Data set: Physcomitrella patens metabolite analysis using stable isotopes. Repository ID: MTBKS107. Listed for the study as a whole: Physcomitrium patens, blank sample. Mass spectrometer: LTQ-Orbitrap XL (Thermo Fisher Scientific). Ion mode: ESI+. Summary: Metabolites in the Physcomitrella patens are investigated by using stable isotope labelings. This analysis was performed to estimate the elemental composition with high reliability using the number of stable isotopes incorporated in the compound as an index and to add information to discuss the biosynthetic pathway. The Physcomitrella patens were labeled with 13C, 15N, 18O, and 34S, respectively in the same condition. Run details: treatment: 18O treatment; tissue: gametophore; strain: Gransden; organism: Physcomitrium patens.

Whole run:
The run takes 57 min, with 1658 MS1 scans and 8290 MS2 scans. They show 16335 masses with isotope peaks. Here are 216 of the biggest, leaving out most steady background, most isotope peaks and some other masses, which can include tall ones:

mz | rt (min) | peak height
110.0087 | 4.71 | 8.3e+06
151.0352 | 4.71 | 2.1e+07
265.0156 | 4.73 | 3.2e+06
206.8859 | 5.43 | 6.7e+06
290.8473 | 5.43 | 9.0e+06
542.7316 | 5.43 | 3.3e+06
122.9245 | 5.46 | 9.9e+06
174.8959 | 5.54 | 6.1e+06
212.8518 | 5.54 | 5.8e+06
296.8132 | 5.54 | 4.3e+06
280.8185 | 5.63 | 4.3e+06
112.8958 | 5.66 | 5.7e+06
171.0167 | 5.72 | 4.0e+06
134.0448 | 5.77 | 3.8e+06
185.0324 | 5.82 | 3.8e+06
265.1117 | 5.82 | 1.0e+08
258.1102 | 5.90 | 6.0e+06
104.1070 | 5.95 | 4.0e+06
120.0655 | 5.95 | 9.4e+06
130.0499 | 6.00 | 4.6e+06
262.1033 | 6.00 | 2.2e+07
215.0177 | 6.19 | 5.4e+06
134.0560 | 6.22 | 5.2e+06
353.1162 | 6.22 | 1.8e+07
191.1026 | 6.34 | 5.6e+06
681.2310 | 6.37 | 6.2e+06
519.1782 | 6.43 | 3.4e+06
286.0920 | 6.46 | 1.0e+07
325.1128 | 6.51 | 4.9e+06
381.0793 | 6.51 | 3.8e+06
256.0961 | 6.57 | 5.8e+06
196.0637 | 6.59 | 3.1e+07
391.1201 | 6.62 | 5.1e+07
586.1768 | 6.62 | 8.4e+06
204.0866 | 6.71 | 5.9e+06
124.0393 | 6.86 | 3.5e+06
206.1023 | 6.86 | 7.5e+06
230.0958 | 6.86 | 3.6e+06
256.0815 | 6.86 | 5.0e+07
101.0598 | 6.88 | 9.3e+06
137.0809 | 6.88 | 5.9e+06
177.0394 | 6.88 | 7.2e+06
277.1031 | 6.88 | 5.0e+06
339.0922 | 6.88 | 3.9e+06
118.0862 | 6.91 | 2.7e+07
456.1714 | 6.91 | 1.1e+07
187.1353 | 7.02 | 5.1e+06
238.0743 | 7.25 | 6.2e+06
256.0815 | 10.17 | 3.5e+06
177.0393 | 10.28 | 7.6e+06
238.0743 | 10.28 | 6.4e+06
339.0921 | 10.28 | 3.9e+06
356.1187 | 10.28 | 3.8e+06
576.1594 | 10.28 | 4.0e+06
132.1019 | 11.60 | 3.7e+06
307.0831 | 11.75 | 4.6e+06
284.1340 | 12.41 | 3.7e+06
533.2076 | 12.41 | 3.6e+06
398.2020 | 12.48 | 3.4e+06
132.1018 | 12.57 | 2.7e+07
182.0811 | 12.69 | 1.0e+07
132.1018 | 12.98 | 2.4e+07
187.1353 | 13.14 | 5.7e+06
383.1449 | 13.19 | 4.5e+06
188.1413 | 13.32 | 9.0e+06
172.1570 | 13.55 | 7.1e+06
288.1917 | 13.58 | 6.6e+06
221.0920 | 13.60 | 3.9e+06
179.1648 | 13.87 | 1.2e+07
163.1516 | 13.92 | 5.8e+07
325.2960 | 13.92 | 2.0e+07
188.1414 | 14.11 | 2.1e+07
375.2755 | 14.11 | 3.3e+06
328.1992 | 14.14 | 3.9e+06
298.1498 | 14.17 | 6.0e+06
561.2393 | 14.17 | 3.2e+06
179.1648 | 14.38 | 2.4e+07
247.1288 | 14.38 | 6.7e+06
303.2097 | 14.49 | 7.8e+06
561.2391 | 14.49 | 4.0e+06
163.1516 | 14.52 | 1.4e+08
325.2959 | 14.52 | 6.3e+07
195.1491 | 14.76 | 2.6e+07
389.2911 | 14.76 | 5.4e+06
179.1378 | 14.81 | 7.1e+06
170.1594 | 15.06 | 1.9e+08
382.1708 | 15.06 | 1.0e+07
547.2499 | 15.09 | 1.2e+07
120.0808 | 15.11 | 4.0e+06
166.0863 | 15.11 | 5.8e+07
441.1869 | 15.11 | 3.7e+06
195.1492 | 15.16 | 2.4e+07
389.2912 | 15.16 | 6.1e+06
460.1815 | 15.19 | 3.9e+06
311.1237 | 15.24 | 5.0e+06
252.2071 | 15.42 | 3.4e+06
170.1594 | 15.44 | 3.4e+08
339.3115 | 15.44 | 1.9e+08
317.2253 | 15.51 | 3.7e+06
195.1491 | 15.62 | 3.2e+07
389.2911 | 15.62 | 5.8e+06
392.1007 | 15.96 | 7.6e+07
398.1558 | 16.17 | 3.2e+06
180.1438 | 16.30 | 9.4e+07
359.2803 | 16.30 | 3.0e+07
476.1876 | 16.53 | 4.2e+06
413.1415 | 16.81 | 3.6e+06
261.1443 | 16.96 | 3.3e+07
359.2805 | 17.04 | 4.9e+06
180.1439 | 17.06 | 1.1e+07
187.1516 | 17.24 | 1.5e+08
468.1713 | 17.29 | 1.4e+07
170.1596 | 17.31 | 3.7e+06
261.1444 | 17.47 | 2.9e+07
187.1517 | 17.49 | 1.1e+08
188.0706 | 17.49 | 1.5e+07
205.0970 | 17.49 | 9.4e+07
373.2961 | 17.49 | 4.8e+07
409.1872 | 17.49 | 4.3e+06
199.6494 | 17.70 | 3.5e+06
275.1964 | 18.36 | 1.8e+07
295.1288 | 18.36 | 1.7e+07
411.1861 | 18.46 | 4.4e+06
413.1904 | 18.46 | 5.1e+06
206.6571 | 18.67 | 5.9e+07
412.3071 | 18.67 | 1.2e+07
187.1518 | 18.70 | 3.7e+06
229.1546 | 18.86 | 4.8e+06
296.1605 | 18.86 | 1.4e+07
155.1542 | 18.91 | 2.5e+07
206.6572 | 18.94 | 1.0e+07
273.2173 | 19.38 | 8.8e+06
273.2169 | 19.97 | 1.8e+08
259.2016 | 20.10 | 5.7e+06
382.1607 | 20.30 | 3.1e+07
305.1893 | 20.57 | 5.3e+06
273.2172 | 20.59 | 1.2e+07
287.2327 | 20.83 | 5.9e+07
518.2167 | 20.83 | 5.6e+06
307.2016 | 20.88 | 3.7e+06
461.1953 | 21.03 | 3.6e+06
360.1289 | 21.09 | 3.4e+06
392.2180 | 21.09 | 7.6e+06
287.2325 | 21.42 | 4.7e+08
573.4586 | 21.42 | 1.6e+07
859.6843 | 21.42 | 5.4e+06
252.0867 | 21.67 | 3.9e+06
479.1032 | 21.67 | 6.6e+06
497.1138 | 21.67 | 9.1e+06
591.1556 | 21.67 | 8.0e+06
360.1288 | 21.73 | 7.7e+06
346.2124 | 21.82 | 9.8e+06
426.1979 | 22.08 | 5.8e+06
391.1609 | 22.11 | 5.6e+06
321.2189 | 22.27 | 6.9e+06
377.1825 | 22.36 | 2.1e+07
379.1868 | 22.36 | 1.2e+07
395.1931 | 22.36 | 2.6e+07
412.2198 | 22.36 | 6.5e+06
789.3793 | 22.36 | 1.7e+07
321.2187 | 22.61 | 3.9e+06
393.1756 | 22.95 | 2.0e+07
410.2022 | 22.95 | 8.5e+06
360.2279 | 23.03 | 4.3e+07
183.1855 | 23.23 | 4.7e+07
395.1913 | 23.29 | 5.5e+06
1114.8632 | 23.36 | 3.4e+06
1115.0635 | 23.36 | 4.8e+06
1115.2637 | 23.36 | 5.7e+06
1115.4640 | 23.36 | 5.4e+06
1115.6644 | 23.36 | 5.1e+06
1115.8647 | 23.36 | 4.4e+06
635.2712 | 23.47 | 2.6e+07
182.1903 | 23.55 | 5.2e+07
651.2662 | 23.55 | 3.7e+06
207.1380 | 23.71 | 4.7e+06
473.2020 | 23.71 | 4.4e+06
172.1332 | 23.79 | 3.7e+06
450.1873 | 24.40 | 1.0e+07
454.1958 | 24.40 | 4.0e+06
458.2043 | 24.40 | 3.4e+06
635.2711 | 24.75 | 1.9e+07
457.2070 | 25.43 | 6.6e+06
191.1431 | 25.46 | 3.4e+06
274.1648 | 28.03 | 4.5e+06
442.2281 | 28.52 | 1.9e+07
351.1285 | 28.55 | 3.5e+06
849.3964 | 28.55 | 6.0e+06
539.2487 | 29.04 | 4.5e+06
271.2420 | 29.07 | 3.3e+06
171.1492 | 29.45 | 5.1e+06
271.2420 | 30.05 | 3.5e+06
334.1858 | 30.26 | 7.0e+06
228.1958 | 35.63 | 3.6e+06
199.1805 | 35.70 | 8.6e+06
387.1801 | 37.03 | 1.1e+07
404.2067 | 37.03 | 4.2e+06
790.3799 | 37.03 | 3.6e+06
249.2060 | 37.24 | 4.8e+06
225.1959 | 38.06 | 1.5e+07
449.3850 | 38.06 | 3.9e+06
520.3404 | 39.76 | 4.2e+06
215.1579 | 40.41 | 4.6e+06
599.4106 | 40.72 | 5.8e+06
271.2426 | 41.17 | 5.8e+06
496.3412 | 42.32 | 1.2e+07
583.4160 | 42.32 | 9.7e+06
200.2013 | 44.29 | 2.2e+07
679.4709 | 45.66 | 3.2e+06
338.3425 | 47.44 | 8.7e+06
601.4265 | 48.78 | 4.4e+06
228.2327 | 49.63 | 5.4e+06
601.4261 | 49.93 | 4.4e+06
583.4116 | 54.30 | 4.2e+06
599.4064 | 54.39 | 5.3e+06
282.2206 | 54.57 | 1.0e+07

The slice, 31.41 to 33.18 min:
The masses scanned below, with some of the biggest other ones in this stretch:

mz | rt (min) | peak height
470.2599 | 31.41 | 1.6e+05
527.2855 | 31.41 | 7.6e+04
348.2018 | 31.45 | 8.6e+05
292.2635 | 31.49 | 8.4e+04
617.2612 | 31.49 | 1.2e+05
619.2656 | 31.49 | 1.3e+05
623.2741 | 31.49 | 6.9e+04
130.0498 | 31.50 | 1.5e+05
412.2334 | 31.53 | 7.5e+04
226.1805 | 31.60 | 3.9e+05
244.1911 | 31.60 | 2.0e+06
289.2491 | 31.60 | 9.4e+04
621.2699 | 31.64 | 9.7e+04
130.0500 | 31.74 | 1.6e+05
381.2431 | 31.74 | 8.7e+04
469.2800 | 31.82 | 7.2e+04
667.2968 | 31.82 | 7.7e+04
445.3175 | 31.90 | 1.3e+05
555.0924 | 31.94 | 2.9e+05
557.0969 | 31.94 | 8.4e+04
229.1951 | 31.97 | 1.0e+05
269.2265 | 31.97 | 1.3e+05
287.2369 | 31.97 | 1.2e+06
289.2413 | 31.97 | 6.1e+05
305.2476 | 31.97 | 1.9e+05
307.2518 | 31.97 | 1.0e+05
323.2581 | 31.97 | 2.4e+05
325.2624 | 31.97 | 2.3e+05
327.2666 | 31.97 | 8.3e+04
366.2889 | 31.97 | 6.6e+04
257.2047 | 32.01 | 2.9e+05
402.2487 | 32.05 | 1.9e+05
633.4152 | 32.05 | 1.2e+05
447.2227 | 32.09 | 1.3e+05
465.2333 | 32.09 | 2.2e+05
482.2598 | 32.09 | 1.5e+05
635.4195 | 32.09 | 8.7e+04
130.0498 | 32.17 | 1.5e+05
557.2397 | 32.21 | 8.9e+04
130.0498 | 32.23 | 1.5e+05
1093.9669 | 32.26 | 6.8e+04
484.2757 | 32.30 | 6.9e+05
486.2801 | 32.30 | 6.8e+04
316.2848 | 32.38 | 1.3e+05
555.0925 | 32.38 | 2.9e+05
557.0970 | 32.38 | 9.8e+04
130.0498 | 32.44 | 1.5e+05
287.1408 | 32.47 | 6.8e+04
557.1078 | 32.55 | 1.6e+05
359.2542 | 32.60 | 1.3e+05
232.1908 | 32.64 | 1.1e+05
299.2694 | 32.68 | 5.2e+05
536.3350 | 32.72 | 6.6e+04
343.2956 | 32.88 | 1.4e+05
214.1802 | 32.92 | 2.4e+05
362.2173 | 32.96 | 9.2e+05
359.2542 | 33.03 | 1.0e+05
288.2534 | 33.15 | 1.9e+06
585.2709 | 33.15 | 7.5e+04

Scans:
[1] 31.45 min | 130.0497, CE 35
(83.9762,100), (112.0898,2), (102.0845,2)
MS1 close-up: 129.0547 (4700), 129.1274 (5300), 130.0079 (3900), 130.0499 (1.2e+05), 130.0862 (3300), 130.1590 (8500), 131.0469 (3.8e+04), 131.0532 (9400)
Best ion formula, uncertain: C5H8NO3+. This scan alone may not settle the call. Much of the strong signal is not assigned to this ion.

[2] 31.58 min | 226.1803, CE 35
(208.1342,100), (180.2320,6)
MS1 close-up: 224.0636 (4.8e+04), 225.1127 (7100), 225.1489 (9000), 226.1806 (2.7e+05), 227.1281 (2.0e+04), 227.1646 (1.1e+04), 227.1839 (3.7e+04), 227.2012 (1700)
Best ion formula, uncertain: C13H24NO2+. This ion alone may not settle the call. Much of the strong signal is not assigned to this ion.

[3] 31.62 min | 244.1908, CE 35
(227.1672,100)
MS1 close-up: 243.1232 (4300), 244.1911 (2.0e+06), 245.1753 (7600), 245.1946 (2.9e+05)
Best ion formula, uncertain: C13H26NO3+. This scan alone may not settle the call.

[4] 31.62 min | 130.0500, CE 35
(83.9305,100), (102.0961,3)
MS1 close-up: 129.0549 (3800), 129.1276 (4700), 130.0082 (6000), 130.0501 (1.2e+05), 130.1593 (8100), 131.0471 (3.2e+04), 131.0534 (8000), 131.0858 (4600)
Best ion formula, uncertain: C5H8NO3+. This scan alone may not settle the call. Much of the strong signal is not assigned to this ion.

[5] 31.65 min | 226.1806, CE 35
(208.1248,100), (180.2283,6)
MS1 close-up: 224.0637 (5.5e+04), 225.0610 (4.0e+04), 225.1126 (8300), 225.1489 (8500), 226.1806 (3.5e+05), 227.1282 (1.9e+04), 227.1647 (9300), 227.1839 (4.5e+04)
Best ion formula, uncertain: C13H24NO2+. This ion alone may not settle the call. Much of the strong signal is not assigned to this ion.

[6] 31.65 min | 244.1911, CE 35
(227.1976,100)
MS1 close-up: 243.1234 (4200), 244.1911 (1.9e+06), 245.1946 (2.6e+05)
Best ion formula, uncertain: C13H26NO3+. This scan alone may not settle the call. Much of the strong signal is not assigned to this ion.

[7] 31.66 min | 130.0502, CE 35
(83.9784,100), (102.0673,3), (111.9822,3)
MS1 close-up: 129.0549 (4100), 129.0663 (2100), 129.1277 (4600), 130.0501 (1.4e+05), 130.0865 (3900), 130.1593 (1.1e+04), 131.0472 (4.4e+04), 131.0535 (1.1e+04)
Best ion formula, uncertain: C5H8NO3+. This scan alone may not settle the call. Much of the strong signal is not assigned to this ion.

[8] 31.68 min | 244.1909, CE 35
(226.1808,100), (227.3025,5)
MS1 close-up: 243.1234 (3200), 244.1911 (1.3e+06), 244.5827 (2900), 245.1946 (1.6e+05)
Best ion formula, uncertain: C13H26NO3+. This scan alone may not settle the call.

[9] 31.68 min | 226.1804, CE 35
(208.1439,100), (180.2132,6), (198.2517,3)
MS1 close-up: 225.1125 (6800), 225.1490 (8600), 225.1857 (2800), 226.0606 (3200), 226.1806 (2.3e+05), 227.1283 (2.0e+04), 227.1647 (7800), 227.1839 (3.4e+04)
Comes out with scan 8, which has this ion among its fragments, so it may be a piece broken off in the ion source. Without that clue: Best ion formula, uncertain: C13H24NO2+. This ion alone may not settle the call.

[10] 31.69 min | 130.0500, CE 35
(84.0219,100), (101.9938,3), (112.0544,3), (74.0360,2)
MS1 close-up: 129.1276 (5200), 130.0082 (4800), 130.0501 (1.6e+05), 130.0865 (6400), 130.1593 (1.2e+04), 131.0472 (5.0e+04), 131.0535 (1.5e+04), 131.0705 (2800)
Best ion formula, uncertain: C5H8NO3+. This scan alone may not settle the call.

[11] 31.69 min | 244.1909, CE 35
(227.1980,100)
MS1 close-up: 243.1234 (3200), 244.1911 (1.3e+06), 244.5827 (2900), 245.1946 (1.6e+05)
Best ion formula, uncertain: C13H26NO3+. This scan alone may not settle the call. Much of the strong signal is not assigned to this ion.

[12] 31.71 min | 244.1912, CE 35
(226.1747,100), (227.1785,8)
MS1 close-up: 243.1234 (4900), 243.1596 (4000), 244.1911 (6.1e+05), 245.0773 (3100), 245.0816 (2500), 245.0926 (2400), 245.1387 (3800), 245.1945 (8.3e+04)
Best ion formula, uncertain: C13H26NO3+. This scan alone may not settle the call. Much of the strong signal is not assigned to this ion.

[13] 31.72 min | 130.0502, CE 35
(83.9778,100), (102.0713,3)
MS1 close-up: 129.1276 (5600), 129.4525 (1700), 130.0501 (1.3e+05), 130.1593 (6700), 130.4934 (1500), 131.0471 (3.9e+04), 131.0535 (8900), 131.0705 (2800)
Best ion formula, uncertain: C5H8NO3+. This scan alone may not settle the call. Much of the strong signal is not assigned to this ion.

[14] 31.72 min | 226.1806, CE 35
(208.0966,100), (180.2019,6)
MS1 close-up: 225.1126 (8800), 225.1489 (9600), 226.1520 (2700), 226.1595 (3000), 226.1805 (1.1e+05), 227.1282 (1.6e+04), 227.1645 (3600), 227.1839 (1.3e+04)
Comes out with scan 8, which has this ion among its fragments, so it may be a piece broken off in the ion source. Without that clue: Best ion formula, uncertain: C13H24NO2+. This ion alone may not settle the call. Much of the strong signal is not assigned to this ion.

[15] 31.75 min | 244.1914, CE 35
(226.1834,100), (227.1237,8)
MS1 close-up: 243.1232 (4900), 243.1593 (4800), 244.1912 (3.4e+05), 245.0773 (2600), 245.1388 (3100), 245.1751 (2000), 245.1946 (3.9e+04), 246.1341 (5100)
Best ion formula, uncertain: C13H26NO3+. This scan alone may not settle the call.

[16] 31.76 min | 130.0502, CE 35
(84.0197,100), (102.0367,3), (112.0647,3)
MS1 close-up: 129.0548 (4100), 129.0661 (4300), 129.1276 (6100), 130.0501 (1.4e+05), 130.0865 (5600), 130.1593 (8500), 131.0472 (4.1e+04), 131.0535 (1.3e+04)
Ion formula C5H8NO3+; adduct and structure open. This scan alone may not settle the call.

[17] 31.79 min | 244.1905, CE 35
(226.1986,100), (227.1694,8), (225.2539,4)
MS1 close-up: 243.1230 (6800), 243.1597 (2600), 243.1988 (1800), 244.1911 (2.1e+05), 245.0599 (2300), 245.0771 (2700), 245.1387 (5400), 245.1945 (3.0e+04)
Best ion formula, uncertain: C13H26NO3+. This scan alone may not settle the call. Much of the strong signal is not assigned to this ion.

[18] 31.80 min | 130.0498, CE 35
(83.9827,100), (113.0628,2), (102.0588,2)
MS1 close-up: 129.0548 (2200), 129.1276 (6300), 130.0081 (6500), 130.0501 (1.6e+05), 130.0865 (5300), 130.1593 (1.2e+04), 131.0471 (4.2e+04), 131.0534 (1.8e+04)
Ion formula C5H8NO3+; adduct and structure open. This scan alone may not settle the call.

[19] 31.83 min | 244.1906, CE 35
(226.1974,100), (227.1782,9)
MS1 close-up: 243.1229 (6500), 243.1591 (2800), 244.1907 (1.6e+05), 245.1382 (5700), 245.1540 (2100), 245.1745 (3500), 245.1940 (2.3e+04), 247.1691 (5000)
Best ion formula, uncertain: C13H26NO3+. This scan alone may not settle the call. Much of the strong signal is not assigned to this ion.

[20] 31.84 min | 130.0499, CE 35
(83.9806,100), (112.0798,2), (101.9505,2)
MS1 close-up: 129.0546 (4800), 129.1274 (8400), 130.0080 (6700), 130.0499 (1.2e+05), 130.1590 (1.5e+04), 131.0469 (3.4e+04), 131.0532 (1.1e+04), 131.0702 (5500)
Ion formula C5H8NO3+; adduct and structure open. This scan alone may not settle the call. Much of the strong signal is not assigned to this ion.

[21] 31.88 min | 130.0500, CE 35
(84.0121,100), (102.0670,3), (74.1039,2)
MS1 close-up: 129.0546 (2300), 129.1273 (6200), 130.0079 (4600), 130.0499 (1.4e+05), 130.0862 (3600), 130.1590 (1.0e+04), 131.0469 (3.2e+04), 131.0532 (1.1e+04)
Ion formula C5H8NO3+; adduct and structure open. This scan alone may not settle the call. Much of the strong signal is not assigned to this ion.

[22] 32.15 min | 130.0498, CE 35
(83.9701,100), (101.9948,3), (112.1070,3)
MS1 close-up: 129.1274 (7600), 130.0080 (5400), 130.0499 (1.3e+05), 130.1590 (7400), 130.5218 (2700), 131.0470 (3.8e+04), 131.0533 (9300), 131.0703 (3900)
Best ion formula, uncertain: C5H8NO3+. This scan alone may not settle the call. Much of the strong signal is not assigned to this ion.

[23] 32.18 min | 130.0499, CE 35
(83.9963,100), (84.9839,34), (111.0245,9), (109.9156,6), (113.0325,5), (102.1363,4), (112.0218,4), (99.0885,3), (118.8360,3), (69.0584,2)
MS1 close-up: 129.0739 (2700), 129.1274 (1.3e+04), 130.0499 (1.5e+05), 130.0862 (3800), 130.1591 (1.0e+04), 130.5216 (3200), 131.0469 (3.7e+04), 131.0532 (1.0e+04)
Best ion formula, uncertain: C5H8NO3+. This scan alone may not settle the call. Much of the strong signal is not assigned to this ion.

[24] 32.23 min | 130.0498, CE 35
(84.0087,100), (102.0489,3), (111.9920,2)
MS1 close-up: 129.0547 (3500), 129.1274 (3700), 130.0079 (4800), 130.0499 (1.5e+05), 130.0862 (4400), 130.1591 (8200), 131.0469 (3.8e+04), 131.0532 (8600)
Best ion formula, uncertain: C5H8NO3+. This scan alone may not settle the call.

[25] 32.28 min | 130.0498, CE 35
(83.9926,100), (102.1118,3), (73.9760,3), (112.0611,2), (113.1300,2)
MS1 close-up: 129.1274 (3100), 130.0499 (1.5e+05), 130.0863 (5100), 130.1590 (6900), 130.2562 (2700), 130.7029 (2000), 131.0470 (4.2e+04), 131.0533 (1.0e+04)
Best ion formula, uncertain: C5H8NO3+. This scan alone may not settle the call. Much of the strong signal is not assigned to this ion.

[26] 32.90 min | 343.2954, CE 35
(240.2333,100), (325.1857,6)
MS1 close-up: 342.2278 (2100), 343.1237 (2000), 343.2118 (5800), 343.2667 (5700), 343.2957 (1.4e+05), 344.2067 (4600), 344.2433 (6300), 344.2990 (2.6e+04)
Ion formula C19H39N2O3+; adduct and structure open.

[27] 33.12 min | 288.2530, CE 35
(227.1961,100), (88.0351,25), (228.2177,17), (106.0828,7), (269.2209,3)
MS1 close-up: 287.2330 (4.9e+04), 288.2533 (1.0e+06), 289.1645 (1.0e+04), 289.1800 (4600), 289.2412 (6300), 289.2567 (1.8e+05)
Best ion formula, uncertain: C16H34NO3+. Much of the strong signal is not assigned to this ion.

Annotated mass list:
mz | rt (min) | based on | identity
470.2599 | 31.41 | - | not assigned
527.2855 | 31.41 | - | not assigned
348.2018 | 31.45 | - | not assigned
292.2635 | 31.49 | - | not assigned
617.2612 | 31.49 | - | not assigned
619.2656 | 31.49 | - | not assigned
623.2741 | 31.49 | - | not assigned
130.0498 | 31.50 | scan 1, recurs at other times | tentatively C5H8NO3+ (the spectrum may be mixed) (perhaps background, or a peak's tail)
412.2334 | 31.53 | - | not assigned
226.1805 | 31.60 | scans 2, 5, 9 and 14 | tentatively C13H24NO2+ (the spectrum may be mixed)
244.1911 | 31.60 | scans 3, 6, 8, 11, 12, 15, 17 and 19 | tentatively C13H26NO3+
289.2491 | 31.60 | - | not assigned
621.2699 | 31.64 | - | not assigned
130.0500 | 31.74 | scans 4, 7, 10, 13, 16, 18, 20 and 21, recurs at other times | tentatively C5H8NO3+ (the spectrum may be mixed) (perhaps background, or a peak's tail)
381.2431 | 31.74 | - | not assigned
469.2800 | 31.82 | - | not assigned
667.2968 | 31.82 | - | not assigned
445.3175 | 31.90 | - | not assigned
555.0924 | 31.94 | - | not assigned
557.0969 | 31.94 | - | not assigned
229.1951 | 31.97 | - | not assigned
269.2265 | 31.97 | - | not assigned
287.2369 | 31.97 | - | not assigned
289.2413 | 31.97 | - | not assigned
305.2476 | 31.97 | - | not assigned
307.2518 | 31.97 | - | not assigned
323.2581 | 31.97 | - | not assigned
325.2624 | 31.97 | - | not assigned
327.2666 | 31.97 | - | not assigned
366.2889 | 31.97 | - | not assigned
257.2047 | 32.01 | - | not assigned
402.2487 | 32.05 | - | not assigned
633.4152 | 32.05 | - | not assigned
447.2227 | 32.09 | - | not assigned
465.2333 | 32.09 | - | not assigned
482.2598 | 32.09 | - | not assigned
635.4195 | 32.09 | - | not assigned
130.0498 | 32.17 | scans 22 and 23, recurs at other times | tentatively C5H8NO3+ (the spectrum may be mixed) (perhaps background, or a peak's tail)
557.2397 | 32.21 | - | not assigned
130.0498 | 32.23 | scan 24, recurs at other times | tentatively C5H8NO3+ (perhaps background, or a peak's tail)
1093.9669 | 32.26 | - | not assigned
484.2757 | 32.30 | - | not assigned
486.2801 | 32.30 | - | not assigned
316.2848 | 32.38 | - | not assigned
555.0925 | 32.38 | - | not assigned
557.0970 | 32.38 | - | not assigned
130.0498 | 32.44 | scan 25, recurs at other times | tentatively C5H8NO3+ (the spectrum may be mixed) (perhaps background, or a peak's tail)
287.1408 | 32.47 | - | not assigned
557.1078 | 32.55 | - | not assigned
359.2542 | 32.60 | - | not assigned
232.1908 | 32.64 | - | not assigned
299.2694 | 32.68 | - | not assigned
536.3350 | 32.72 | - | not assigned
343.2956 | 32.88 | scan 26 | C19H39N2O3+
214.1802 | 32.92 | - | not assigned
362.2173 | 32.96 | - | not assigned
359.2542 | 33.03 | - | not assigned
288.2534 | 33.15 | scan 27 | tentatively C16H34NO3+ (the spectrum may be mixed)
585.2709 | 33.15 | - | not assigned